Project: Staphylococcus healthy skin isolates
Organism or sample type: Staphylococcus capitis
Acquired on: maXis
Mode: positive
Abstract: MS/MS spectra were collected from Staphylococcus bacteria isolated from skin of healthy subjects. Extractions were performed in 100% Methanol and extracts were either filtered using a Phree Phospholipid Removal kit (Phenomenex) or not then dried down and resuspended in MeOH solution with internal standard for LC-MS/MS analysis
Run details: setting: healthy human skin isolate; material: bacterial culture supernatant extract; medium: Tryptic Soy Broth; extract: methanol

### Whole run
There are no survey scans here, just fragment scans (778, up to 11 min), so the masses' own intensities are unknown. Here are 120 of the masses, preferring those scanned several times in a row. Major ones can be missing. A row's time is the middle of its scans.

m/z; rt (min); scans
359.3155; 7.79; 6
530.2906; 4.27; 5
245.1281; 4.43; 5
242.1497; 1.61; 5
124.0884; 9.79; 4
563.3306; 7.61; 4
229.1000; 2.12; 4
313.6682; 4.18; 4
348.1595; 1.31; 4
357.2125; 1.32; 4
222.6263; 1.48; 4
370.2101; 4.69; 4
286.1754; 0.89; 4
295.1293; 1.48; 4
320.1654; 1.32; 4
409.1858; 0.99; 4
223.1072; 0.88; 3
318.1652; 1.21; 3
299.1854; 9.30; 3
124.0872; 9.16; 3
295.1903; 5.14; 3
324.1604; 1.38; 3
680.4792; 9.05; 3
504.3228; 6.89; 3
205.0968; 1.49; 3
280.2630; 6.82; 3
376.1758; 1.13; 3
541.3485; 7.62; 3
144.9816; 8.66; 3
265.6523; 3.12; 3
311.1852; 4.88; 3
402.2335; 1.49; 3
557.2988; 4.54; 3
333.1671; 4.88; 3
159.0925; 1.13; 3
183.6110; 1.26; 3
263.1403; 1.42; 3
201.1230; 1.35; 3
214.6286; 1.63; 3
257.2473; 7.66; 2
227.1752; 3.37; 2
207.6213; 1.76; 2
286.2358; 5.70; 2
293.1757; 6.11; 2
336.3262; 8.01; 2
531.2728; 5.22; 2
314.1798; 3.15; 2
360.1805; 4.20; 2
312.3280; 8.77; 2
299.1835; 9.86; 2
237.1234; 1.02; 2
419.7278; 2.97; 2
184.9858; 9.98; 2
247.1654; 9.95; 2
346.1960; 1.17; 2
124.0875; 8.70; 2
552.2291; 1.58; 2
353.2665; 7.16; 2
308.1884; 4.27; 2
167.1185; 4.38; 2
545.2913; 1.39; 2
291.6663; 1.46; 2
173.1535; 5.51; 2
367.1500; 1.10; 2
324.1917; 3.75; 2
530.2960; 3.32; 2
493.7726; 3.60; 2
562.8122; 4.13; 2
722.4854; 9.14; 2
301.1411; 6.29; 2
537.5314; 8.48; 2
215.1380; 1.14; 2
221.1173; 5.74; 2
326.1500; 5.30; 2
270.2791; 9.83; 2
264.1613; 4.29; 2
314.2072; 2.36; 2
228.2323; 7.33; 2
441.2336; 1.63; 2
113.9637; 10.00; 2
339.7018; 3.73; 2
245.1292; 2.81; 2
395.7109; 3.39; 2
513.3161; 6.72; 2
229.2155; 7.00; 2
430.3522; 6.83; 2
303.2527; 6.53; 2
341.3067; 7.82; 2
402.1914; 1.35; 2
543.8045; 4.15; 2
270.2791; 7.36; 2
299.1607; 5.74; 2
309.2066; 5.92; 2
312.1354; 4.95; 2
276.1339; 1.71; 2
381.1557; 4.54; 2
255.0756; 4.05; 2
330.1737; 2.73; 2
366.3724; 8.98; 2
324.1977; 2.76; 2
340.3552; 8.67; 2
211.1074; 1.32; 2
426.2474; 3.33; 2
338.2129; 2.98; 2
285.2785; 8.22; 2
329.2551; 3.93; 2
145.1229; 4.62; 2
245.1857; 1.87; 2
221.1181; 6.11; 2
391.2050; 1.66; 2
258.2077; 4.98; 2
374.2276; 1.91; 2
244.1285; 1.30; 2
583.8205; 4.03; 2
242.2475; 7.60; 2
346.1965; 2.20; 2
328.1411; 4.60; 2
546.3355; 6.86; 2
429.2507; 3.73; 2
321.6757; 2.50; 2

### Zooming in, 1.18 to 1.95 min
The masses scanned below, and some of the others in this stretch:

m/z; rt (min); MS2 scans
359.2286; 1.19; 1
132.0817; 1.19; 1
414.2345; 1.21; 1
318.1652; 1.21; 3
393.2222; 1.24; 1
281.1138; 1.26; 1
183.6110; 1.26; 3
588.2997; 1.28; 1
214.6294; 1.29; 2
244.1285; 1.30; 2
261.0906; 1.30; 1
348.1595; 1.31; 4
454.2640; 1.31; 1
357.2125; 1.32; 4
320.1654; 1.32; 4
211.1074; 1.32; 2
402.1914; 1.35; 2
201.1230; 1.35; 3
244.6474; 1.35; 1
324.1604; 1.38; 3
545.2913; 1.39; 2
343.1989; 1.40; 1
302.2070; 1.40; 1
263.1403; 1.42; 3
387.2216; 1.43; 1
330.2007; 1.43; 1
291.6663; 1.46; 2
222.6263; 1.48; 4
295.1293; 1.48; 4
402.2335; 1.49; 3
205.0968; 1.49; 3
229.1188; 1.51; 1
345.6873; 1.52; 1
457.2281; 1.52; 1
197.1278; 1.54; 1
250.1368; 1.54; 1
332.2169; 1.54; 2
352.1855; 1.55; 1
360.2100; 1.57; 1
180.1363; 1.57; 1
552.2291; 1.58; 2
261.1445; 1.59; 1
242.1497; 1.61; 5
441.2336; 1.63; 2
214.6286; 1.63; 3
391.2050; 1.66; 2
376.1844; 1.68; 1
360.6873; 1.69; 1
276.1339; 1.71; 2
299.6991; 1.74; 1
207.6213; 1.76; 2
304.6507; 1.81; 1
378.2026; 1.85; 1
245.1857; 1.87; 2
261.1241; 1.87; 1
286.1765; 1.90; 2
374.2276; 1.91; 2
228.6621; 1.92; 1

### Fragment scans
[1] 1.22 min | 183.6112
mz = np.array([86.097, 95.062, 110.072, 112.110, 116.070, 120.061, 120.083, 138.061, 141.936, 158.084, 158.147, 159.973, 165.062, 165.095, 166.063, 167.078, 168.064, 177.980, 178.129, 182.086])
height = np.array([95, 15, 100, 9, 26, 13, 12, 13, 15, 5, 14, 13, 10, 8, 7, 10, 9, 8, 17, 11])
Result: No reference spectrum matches. Formula: undetermined.

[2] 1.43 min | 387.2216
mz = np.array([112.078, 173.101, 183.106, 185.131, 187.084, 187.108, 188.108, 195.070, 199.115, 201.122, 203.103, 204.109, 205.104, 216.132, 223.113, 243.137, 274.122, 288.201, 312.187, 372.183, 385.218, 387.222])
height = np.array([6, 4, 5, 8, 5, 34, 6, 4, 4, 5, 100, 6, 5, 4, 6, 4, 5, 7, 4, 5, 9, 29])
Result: Likely formula C17H30N4O6 ([M+H]+, ion C17H31N4O6+). This scan alone may not settle the call.
Peak formulas, by exact mass: 173.101 C6H13N4O2+ | 183.106 C4H15N4O4+ | 185.131 C14H17+ | 187.108 C8H15N2O3+ | 188.108 C12H14NO+ | 195.070 C4H11N4O5+ loss of C13H20O | 201.122 C9H17N2O3+ loss of C8H14N2O3 | 203.103 C8H15N2O4+ loss of C9H16N2O2 | 216.132 C9H18N3O3+ loss of C8H13NO3 | 387.222 C17H31N4O6+ (precursor)

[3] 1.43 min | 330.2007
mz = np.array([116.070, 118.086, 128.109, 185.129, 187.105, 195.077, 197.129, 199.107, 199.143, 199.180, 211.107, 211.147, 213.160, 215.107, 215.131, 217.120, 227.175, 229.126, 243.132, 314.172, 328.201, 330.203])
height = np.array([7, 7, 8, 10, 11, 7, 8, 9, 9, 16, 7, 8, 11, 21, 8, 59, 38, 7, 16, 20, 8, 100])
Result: Likely formula C15H27N3O5 ([M+H]+, ion C15H28N3O5+). This scan alone may not settle the call.
Possible structures for C15H27N3O5 [M+H]+ (probability): 0.14 Ile-Pro-Thr, CCC(C)C(N)C(=O)N1CCCC1C(=O)NC(C(=O)O)C(C)O | 0.05 Leu-Pro-Thr, CC(C)CC(N)C(=O)N1CCCC1C(=O)NC(C(=O)O)C(C)O | 0.81 not listed
Peak formulas, by exact mass: 116.070 C5H10NO2+ | 118.086 C5H12NO2+ | 185.129 C9H17N2O2+ loss of C6H11NO3 | 197.129 C10H17N2O2+ loss of C5H11NO3 | 199.107 C9H15N2O3+ loss of C6H13NO2 | 199.143 C10H19N2O2+ loss of C5H9NO3 | 199.180 C11H23N2O+ loss of C4H5NO4 | 211.107 C10H15N2O3+ loss of C5H13NO2 | 213.160 C11H21N2O2+ loss of C4H7NO3 | 215.107 C14H15O2+ | 227.175 C12H23N2O2+ loss of C3H5NO3 | 243.132 C11H19N2O4+ loss of C4H9NO | 314.172 C14H24N3O5+ loss of CH4 | 330.203 C15H28N3O5+ (precursor)

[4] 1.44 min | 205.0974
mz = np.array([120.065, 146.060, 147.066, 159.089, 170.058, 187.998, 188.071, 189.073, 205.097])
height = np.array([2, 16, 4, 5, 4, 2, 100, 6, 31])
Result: Likely Tryptophan, NC(Cc1c[nH]c2ccccc12)C(=O)O (C11H12N2O2, [M+H]+). Class: Indoles and derivatives.
Possible structures for C11H12N2O2 [M+H]+ (probability): 0.82 Tryptophan, NC(Cc1c[nH]c2ccccc12)C(=O)O | 0.18 not listed
Peak formulas, by exact mass: 146.060 C9H8NO+ loss of C2H5NO | 188.071 C11H10NO2+ loss of NH3 | 205.097 C11H13N2O2+ (precursor)

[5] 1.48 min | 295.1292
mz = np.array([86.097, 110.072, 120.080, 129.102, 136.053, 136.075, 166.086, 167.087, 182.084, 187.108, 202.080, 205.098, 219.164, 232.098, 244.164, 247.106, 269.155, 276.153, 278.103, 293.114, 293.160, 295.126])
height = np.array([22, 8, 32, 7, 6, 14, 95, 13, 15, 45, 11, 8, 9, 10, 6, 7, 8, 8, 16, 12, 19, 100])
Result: Likely Glutamylphenylalanine, NC(CCC(=O)NC(Cc1ccccc1)C(=O)O)C(=O)O (C14H18N2O5, [M+H]+).
Possible structures for C14H18N2O5 [M+H]+ (probability): 0.78 Glutamylphenylalanine, NC(CCC(=O)NC(Cc1ccccc1)C(=O)O)C(=O)O | 0.22 not listed
Peak formulas, by exact mass: 86.097 C5H12N+ | 120.080 C8H10N+ phenylalanine immonium | 129.102 C6H13N2O+ loss of C8H6O4 | 136.075 C8H10NO+ loss of C6H9NO4 | 166.086 C9H12NO2+ loss of C5H7NO3 | 187.108 C8H15N2O3+ loss of C6H4O2 | 205.098 C11H13N2O2+ loss of C3H6O3 | 232.098 C13H14NO3+ loss of CH5NO2 | 247.106 C13H15N2O3+ loss of CH4O2 | 278.103 C14H16NO5+ loss of NH3 | 295.126 C14H19N2O5+ (precursor)

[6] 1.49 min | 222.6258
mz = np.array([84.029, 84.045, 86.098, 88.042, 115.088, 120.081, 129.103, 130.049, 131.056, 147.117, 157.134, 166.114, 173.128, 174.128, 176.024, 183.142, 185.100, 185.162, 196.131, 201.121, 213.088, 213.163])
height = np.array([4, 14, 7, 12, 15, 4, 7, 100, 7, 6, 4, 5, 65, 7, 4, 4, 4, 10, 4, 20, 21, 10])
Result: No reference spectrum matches. Formula: undetermined.

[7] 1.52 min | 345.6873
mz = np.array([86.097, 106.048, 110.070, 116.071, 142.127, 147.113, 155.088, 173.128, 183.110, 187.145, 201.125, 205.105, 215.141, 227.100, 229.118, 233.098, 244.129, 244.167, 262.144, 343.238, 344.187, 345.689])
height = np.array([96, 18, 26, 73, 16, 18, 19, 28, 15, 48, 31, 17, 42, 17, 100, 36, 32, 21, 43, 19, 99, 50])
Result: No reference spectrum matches. Formula: undetermined. By mass alone: 116.071 C5H10NO2+, 106.048 C3H8NO3+, 86.097 C5H12N+. Commonly read as 86.097 (leucine or isoleucine immonium), though other structures fit.

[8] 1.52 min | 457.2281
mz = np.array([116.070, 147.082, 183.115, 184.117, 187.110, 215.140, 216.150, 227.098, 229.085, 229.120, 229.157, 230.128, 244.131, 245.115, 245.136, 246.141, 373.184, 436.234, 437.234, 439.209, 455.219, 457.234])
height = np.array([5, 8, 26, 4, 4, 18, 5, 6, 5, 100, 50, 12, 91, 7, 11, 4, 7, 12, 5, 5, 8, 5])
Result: Likely formula C10H16N2O4 ([2M+H]+, ion C20H33N4O8+). Class: Carboxylic acids and derivatives. Another ion of the same compound would help confirm this.
Peak formulas, by exact mass: 116.070 C5H10NO2+ | 147.082 C10H11O+ | 215.140 C10H19N2O3+ | 216.150 C13H18N3+ | 227.098 C5H15N4O6+ | 229.085 C14H13O3+ | 229.157 C16H21O+ | 230.128 C13H16N3O+

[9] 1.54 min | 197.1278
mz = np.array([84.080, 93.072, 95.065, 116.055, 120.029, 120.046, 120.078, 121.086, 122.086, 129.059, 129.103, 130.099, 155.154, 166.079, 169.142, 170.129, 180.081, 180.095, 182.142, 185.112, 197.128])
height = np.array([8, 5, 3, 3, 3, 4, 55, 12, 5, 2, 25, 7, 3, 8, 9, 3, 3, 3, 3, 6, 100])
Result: Composition C10H17N2O2+; not identified further. This scan alone may not settle the call.

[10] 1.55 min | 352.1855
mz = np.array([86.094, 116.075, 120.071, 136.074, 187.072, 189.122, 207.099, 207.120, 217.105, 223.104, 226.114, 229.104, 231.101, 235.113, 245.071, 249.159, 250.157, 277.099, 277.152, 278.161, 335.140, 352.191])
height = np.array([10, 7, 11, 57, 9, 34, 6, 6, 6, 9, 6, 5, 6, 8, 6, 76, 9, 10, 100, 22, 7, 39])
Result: Tentative composition C17H26N3O5+.
Possible structures for C17H25N3O5 [M+H]+ (probability): 0.19 Tyr-Leu-Gly, CC(C)CC(NC(=O)C(N)Cc1ccc(O)cc1)C(=O)NCC(=O)O | 0.11 Tyr-Ile-Gly, CCC(C)C(NC(=O)C(N)Cc1ccc(O)cc1)C(=O)NCC(=O)O | 0.70 not listed
Peak formulas, by exact mass: 86.094 C5H12N+ | 136.074 C8H10NO+ | 187.072 C7H11N2O4+ loss of C10H15NO | 189.122 C8H17N2O3+ loss of C9H9NO2 | 229.104 C11H17O5+ loss of C6H9N3 | 231.101 C14H15O3+ loss of C3H11N3O2 | 249.159 C14H21N2O2+ loss of C3H5NO3 | 250.157 C13H20N3O2+ loss of C4H6O3 | 277.152 C15H21N2O3+ loss of C2H5NO2

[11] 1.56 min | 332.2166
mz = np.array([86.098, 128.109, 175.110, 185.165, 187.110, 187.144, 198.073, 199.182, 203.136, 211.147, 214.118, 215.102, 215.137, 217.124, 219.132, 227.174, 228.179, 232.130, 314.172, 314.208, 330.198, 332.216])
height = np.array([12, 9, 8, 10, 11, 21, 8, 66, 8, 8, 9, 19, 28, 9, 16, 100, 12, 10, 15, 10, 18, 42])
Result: Tentative composition C15H30N3O5+.
Possible structures for C15H29N3O5 [M+H]+ (probability): 0.14 Leu-Leu-Ser, CC(C)CC(N)C(=O)NC(CC(C)C)C(=O)NC(CO)C(=O)O | 0.09 Ile-Leu-Ser, CCC(C)C(N)C(=O)NC(CC(C)C)C(=O)NC(CO)C(=O)O | 0.08 Leu-Ile-Ser, CCC(C)C(NC(=O)C(N)CC(C)C)C(=O)NC(CO)C(=O)O | 0.07 Ile-Ile-Ser, CCC(C)C(N)C(=O)NC(C(=O)NC(CO)C(=O)O)C(C)CC | 0.62 not listed
Peak formulas, by exact mass: 86.098 C5H12N+ | 185.165 C10H21N2O+ loss of C5H9NO4 | 187.144 C9H19N2O2+ loss of C6H11NO3 | 199.182 C11H23N2O+ loss of C4H7NO4 | 214.118 C9H16N3O3+ loss of C6H14O2 | 215.102 C9H15N2O4+ loss of C6H15NO | 215.137 C10H19N2O3+ loss of C5H11NO2 | 217.124 C14H17O2+ | 219.132 C9H19N2O4+ loss of C6H11NO | 227.174 C12H23N2O2+ loss of C3H7NO3 | 314.208 C15H28N3O4+ loss of H2O | 332.216 C15H30N3O5+ (precursor)

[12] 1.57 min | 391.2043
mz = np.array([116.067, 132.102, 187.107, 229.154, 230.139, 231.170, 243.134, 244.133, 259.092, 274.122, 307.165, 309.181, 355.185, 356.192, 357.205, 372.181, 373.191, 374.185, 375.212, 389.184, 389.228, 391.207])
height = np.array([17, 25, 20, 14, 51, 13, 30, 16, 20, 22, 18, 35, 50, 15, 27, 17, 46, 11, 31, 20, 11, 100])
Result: Likely formula C17H30N2O8 ([M+H]+, ion C17H31N2O8+). This scan alone may not settle the call.
Peak formulas, by exact mass: 132.102 C6H14NO2+ | 187.107 C8H15N2O3+ | 229.154 C11H21N2O3+ loss of C6H10O5 | 230.139 C11H20NO4+ loss of C6H11NO4 | 231.170 C11H23N2O3+ loss of C6H8O5 | 243.134 C11H19N2O4+ loss of C6H12O4 | 244.133 C15H18NO2+ | 259.092 C10H15N2O6+ loss of C7H16O2 | 307.165 C16H23N2O4+ | 309.181 C16H25N2O4+ | 355.185 C17H27N2O6+ loss of 2 H2O | 374.185 C17H28NO8+ loss of NH3 | 391.207 C17H31N2O8+ (precursor)

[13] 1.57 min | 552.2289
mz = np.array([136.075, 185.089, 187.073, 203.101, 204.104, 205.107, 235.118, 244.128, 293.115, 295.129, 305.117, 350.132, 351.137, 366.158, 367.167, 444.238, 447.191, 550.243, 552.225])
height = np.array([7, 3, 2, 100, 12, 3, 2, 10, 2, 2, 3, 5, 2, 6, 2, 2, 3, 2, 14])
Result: Likely formula C24H33N5O10 ([M+H]+, ion C24H34N5O10+). This scan alone may not settle the call.
Possible structures for C24H33N5O10 [M+H]+ (probability): 0.49 CC(NC(=O)C(N)CC(=O)O)C(=O)NC(Cc1ccc(O)cc1)C(=O)N1CCCC1C(=O)NC(CO)C(=O)O | 0.51 not listed
Peak formulas, by exact mass: 136.075 C8H10NO+ | 203.101 C8H15N2O4+ | 244.128 C10H18N3O4+ | 552.225 C24H34N5O10+ (precursor)

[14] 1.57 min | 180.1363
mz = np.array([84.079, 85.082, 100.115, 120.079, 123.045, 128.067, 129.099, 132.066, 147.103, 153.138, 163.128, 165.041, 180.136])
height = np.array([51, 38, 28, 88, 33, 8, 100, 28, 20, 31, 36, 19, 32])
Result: Tentative composition C11H18NO+. This scan alone may not settle the call.

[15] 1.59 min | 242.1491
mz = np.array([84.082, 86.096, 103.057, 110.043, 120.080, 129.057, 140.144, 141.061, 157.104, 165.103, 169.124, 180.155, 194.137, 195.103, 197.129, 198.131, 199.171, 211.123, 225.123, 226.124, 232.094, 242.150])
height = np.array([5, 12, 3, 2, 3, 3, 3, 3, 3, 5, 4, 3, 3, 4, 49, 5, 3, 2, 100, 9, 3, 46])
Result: [M+H]+ of C11H19N3O3; a weak lead is CC(C)CC1NC(=O)C(CCC(N)=O)NC1=O or something close to it. Class: Carboxylic acids and derivatives.
Peak formulas, by exact mass: 84.082 C5H10N+ loss of C6H10N2O3 | 86.096 C5H12N+ loss of C6H8N2O3 | 165.103 C9H13N2O+ loss of C2H7NO2 | 169.124 C10H17O2+ loss of CH3N3O | 197.129 C10H17N2O2+ loss of CH3NO | 225.123 C11H17N2O3+ loss of NH3 | 242.150 C11H20N3O3+ (precursor)

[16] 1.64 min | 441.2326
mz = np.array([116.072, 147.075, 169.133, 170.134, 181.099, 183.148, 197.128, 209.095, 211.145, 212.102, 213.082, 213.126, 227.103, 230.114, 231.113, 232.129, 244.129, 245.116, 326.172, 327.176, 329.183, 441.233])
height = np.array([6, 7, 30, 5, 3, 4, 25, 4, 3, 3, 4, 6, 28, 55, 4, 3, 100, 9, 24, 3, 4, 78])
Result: Likely formula C20H32N4O7 ([M+H]+, ion C20H33N4O7+).
Possible structures for C20H32N4O7 [M+H]+ (probability): 0.11 CC(C)C(NC(=O)C1CCCN1)C(=O)NC(CCC(=O)O)C(=O)N1CCCC1C(=O)O (in silico) | 0.89 not listed
Peak formulas, by exact mass: 116.072 C5H10NO2+ | 147.075 C5H11N2O3+ | 169.133 C9H17N2O+ | 197.128 C10H17N2O2+ | 213.082 C4H13N4O6+ | 213.126 C15H17O+ | 227.103 C10H15N2O4+ | 230.114 C9H16N3O4+ | 231.113 C13H15N2O2+ | 244.129 C10H18N3O4+ loss of C10H15NO3 | 245.116 C15H17O3+ loss of C5H16N4O4 | 326.172 C15H24N3O5+ loss of C5H9NO2 | 441.233 C20H33N4O7+ (precursor)

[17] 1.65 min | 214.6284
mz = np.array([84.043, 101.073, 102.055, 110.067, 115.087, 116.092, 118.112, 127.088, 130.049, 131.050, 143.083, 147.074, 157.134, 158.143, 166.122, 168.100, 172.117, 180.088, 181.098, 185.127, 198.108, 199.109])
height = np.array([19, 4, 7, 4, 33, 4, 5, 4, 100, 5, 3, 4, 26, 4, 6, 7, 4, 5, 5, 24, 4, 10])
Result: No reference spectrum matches. Formula: undetermined.

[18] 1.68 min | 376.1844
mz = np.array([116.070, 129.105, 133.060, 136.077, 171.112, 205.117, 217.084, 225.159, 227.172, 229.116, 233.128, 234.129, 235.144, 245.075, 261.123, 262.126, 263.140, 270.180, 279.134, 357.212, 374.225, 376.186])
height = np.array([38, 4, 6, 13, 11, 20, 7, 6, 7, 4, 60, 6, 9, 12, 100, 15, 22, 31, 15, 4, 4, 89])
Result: [M+H]+ of C19H25N3O5; a weak lead is Pro-Tyr-Pro, O=C(NC(Cc1ccc(O)cc1)C(=O)N1CCCC1C(=O)O)C1CCCN1 or something close to it. This scan alone may not settle the call.
Possible structures for C19H25N3O5 [M+H]+ (probability): 0.16 Pro-Tyr-Pro, O=C(NC(Cc1ccc(O)cc1)C(=O)N1CCCC1C(=O)O)C1CCCN1 | 0.84 not listed
Peak formulas, by exact mass: 116.070 C5H10NO2+ | 133.060 C4H9N2O3+ | 136.077 C8H10NO+ | 171.112 C8H15N2O2+ | 205.117 C8H17N2O4+ loss of C11H9NO | 217.084 C13H13O3+ loss of C6H13N3O2 | 225.159 C12H21N2O2+ loss of C7H5NO3 | 233.128 C13H17N2O2+ loss of C6H9NO3 | 235.144 C13H19N2O2+ loss of C6H7NO3 | 261.123 C14H17N2O3+ loss of C5H9NO2 | 263.140 C14H19N2O3+ loss of C5H7NO2 | 279.134 C14H19N2O4+ loss of C5H7NO | 376.186 C19H26N3O5+ (precursor)

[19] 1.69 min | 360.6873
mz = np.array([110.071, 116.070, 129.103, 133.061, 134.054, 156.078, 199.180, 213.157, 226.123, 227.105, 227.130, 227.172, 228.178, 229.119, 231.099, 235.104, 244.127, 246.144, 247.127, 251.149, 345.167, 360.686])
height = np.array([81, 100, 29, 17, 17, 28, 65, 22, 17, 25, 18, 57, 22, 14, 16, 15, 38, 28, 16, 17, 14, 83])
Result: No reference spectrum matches. Formula: undetermined. By mass alone: 116.070 C5H10NO2+.

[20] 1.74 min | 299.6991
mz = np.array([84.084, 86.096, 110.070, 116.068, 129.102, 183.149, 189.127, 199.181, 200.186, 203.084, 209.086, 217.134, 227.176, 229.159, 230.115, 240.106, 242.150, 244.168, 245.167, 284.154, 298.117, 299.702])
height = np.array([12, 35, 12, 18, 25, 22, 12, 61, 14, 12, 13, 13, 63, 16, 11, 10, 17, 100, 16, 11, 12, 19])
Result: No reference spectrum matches. Formula: undetermined. By mass alone: 86.096 C5H12N+. Commonly read as 86.096 (leucine or isoleucine immonium), though other structures fit.

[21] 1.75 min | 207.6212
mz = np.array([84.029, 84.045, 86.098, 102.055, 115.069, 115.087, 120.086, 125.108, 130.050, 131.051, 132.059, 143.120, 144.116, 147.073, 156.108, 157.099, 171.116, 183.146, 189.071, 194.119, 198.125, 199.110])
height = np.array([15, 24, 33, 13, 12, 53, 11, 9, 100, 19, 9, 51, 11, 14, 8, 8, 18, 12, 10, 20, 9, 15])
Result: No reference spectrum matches. Formula: undetermined.

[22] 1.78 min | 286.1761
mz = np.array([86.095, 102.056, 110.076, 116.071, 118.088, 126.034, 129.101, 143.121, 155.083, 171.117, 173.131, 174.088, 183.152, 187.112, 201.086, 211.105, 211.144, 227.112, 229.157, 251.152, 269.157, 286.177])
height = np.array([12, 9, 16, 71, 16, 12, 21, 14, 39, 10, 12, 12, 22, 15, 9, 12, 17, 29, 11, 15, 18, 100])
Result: Composition C13H24N3O4+; not identified further. This scan alone may not settle the call.

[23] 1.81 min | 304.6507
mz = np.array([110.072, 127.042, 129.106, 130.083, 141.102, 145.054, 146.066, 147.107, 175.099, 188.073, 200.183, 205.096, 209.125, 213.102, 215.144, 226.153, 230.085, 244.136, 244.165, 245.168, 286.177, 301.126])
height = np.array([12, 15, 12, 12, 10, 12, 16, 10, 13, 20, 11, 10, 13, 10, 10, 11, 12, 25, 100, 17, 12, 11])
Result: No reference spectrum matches. Formula: undetermined.

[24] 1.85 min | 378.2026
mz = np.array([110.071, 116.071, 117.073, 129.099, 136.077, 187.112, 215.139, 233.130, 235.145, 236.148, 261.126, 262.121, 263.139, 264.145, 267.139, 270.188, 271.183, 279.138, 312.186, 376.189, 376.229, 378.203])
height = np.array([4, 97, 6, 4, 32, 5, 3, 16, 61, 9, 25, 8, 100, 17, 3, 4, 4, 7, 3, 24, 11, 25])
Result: [M+H]+ of C19H27N3O5; a weak lead is Tyr-Val-Pro, CC(C)C(NC(=O)C(N)Cc1ccc(O)cc1)C(=O)N1CCCC1C(=O)O or something close to it. Class: Carboxylic acids and derivatives.
Peak formulas, by exact mass: 110.071 C5H8N3+ | 116.071 C5H10NO2+ | 136.077 C8H10NO+ | 187.112 C13H15O+ loss of C6H13N3O4 | 263.139 C14H19N2O3+ loss of C5H9NO2 | 271.183 C17H23N2O+ loss of C2H5NO4 | 378.203 C19H28N3O5+ (precursor)

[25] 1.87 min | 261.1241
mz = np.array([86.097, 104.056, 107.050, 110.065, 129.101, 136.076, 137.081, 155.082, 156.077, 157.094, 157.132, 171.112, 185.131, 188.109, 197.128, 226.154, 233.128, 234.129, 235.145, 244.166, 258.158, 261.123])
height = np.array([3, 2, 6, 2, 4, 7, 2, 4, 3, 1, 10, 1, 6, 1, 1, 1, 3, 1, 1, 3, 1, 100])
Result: Tentative composition C14H17N2O3+.

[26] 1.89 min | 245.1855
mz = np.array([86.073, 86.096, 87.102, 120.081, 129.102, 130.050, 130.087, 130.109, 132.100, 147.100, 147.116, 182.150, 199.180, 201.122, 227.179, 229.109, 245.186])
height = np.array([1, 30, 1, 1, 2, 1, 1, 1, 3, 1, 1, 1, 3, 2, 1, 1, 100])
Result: Likely formula C12H24N2O3 ([M+H]+, ion C12H25N2O3+). Class: Carboxylic acids and derivatives.
Peak formulas, by exact mass: 86.096 C5H12N+ loss of C7H13NO3 | 129.102 C6H13N2O+ loss of C6H12O2 | 130.087 C6H12NO2+ loss of C6H13NO | 132.100 C6H14NO2+ loss of C6H11NO | 147.116 C11H15+ | 199.180 C11H23N2O+ loss of CH2O2 | 201.122 C9H17N2O3+ loss of C3H8 | 245.186 C12H25N2O3+ (precursor)

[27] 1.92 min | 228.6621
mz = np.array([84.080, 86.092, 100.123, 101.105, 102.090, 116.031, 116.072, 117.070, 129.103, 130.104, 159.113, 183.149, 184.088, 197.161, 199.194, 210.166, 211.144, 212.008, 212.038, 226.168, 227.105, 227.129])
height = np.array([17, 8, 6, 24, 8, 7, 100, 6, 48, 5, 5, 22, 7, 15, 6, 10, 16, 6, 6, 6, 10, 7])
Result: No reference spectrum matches. Formula: undetermined.

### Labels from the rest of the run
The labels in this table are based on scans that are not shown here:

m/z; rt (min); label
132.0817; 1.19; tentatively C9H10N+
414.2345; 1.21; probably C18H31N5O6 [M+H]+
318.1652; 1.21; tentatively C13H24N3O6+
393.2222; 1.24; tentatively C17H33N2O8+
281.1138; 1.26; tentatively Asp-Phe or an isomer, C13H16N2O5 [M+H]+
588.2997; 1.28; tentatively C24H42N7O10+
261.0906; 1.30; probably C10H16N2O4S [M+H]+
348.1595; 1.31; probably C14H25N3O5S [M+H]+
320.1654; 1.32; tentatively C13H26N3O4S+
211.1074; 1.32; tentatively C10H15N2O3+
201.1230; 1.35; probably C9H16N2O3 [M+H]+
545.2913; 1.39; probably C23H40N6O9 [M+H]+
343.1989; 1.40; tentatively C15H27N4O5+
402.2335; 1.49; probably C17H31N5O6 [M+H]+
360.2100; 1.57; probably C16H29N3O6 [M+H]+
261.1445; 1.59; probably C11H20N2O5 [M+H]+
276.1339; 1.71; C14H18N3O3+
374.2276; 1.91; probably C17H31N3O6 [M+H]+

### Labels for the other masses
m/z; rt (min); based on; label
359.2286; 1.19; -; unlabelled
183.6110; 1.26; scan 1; unlabelled
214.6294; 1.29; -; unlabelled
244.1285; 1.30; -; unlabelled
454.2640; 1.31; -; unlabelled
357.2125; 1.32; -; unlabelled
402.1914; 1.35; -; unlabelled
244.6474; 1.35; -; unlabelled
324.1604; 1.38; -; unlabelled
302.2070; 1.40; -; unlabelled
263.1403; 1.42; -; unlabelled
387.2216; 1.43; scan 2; probably C17H30N4O6 [M+H]+
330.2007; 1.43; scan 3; probably C15H27N3O5 [M+H]+
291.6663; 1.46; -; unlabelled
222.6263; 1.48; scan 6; unlabelled
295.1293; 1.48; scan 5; likely Glutamylphenylalanine, C14H18N2O5 [M+H]+
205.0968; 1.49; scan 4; likely Tryptophan, C11H12N2O2 [M+H]+
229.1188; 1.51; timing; probably [M+H]+ of the molecule that gives 457.2281 (C10H16N2O4)
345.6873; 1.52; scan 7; unlabelled
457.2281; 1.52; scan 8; probably C10H16N2O4 [2M+H]+
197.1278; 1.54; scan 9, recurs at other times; probably C10H17N2O2+ (perhaps background, or a peak's tail)
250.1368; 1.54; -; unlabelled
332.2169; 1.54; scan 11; tentatively C15H30N3O5+
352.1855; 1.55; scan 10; tentatively C17H26N3O5+
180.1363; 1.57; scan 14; tentatively C11H18NO+
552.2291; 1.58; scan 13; probably C24H33N5O10 [M+H]+
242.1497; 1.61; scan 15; tentatively CC(C)CC1NC(=O)C(CCC(N)=O)NC1=O or an isomer, C11H19N3O3 [M+H]+
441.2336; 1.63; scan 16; probably C20H32N4O7 [M+H]+
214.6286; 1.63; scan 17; unlabelled
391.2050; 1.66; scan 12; probably C17H30N2O8 [M+H]+
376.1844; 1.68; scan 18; tentatively Pro-Tyr-Pro or an isomer, C19H25N3O5 [M+H]+
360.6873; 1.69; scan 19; unlabelled
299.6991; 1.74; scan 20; unlabelled
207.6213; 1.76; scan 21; unlabelled
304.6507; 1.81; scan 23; unlabelled
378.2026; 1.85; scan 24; tentatively Tyr-Val-Pro or an isomer, C19H27N3O5 [M+H]+
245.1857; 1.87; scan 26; probably C12H24N2O3 [M+H]+
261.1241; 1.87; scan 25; tentatively C14H17N2O3+
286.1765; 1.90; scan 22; probably C13H24N3O4+
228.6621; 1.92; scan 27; unlabelled

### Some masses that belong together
- At 1.52 min, 2 masses probably come from one molecule, C10H16N2O4: 457.2281 [2M+H]+ and 229.1188 [M+H]+.